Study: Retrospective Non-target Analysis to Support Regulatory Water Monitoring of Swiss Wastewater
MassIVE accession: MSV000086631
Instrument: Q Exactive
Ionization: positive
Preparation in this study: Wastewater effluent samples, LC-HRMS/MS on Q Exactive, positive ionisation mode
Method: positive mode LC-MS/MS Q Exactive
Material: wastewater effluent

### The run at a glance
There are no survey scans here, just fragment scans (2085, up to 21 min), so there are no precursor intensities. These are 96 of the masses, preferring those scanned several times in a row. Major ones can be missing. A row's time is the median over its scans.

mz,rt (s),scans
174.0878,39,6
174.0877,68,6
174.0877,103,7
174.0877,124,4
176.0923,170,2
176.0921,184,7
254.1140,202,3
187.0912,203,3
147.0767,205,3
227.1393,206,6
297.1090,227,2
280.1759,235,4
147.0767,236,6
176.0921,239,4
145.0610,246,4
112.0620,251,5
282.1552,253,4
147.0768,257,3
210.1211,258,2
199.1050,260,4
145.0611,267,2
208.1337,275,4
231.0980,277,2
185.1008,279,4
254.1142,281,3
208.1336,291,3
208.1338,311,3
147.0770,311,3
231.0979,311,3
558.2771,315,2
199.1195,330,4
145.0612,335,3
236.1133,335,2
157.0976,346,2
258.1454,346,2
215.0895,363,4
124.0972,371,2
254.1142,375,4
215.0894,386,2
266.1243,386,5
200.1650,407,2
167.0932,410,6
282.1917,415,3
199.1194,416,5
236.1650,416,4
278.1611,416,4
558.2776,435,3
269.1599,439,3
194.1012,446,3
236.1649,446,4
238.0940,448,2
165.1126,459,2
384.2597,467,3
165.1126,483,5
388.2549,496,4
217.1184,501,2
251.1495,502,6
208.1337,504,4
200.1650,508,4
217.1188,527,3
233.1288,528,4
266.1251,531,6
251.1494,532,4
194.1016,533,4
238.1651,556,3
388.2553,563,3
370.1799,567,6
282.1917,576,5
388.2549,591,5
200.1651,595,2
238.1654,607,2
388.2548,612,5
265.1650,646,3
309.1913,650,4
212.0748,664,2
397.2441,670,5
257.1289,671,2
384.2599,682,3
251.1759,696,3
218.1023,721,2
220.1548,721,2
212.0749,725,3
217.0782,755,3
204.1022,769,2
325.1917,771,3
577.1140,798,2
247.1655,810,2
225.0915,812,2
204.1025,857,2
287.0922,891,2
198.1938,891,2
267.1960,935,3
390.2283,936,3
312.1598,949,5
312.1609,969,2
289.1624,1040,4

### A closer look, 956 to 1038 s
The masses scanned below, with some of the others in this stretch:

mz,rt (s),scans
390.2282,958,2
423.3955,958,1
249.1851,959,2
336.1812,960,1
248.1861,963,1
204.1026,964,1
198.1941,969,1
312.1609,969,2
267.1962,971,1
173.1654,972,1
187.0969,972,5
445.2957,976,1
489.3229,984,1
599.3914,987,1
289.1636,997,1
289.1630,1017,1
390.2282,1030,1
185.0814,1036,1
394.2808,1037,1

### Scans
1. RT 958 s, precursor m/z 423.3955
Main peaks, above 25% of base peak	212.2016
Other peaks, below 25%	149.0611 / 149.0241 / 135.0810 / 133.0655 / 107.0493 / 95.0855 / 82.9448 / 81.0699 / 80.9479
The ion at 212.2016 would be the monomer if this is a proton-bound dimer. Formula candidates: C26H51N2O2+, score 0.61. Assuming C26H51N2O2+: assigned product ions: 212.2016 C13H26NO+, 149.0611 C9H9O2+, 135.0810 C9H11O+, 133.0655 C9H9O+, 107.0493 C7H7O+, 95.0855 C7H11+, 81.0699 C6H9+.

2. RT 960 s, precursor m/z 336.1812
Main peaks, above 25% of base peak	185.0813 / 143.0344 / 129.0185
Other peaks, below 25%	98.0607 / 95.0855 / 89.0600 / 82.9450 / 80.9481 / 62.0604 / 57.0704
Formula candidates: C18H26NO5+, score 0.83. Assuming C18H26NO5+: fragment formulas: 185.0813 C9H13O4+, 143.0344 C6H7O4+, 129.0185 C5H5O4+, 98.0607 C5H8NO+, 95.0855 C7H11+, 62.0604 C2H8NO+, 57.0704 C4H9+.

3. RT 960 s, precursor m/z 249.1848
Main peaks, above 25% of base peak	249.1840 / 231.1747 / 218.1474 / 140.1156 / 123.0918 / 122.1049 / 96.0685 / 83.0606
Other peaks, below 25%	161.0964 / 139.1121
Ion C16H25O2+, likely [M+H]+ of C16H24O2; structure open.

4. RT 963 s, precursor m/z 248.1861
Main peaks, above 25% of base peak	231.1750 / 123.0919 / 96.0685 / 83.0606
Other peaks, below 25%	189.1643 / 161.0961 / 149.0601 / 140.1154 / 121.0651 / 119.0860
Small ions: 123.0919 C7H11N2+, 83.0606 C4H7N2+.

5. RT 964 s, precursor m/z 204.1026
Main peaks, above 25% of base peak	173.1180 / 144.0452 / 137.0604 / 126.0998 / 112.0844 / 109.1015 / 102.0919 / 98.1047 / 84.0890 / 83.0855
Ion formula probably C12H14NO2+. The call may need more than this one scan.

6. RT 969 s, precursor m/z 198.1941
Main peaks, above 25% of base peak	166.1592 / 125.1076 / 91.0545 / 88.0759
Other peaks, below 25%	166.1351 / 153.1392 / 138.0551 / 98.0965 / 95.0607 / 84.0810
Not annotated.

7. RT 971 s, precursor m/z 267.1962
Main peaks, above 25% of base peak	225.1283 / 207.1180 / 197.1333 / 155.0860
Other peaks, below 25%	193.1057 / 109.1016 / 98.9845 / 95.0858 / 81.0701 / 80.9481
Ion formula probably C16H27O3+. This scan alone may not settle the call. Some main peaks are unassigned, so the spectrum may be mixed.

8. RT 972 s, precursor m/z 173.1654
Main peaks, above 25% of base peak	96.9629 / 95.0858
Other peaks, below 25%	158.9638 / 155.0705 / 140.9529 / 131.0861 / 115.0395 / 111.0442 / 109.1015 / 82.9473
Ion C9H21N2O+, likely [M+H]+ of C9H20N2O; structure open.

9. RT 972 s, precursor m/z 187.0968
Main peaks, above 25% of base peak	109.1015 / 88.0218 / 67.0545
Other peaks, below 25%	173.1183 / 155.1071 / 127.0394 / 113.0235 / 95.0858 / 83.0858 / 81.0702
Ion C9H15O4+, likely [M+H]+ of C9H14O4; structure open. (p = 0.88).
Peaks: 67.0545: C5H7+; 81.0702: C6H9+; 83.0858: C6H11+; 95.0858: C7H11+; 109.1015: C8H13+; 113.0235: C5H5O3+; 127.0394: C6H7O3+

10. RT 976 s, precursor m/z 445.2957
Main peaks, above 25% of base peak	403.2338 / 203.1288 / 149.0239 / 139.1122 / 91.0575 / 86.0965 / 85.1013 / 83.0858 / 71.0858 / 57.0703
Small ions: 139.1122 C9H15O+, 86.0965 C5H12N+, 85.1013 C6H13+, 83.0858 C6H11+, 71.0858 C5H11+, 57.0703 C4H9+. Often a marker: 86.0965 (leucine or isoleucine immonium); isomers are possible.

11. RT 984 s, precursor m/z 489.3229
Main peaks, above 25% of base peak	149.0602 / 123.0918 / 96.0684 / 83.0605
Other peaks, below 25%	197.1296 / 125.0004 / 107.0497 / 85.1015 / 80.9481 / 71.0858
Small ions: 123.0918 C7H11N2+, 107.0497 C7H7O+, 85.1015 C6H13+, 83.0605 C4H7N2+, 71.0858 C5H11+.

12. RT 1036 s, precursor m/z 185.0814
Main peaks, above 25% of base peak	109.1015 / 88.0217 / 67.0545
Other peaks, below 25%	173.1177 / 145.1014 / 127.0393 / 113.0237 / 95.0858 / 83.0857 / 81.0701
Ion formula C9H13O4+; adduct and structure open. (p = 0.95).
Peaks: 67.0545: C5H7+; 81.0701: C6H9+; 83.0857: C6H11+; 95.0858: C7H11+; 113.0237: C5H5O3+; 127.0393: C6H7O3+

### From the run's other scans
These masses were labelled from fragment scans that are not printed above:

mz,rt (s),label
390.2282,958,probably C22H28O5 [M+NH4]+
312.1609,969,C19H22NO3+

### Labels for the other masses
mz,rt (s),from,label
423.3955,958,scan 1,unassigned
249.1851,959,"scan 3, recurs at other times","probably C16H24O2 [M+H]+ (perhaps background, or a peak's tail)"
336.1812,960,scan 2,unassigned
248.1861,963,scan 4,unassigned
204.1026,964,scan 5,tentatively C12H14NO2+
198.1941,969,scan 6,unassigned
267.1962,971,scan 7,tentatively C16H27O3+ (the spectrum may be mixed)
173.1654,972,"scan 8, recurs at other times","probably C9H20N2O [M+H]+ (perhaps background, or a peak's tail)"
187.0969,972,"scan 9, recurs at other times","probably C9H14O4 [M+H]+ (perhaps background, or a peak's tail)"
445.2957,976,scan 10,unassigned
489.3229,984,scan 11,unassigned
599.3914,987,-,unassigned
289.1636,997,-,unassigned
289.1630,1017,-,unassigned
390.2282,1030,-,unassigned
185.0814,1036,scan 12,C9H13O4+
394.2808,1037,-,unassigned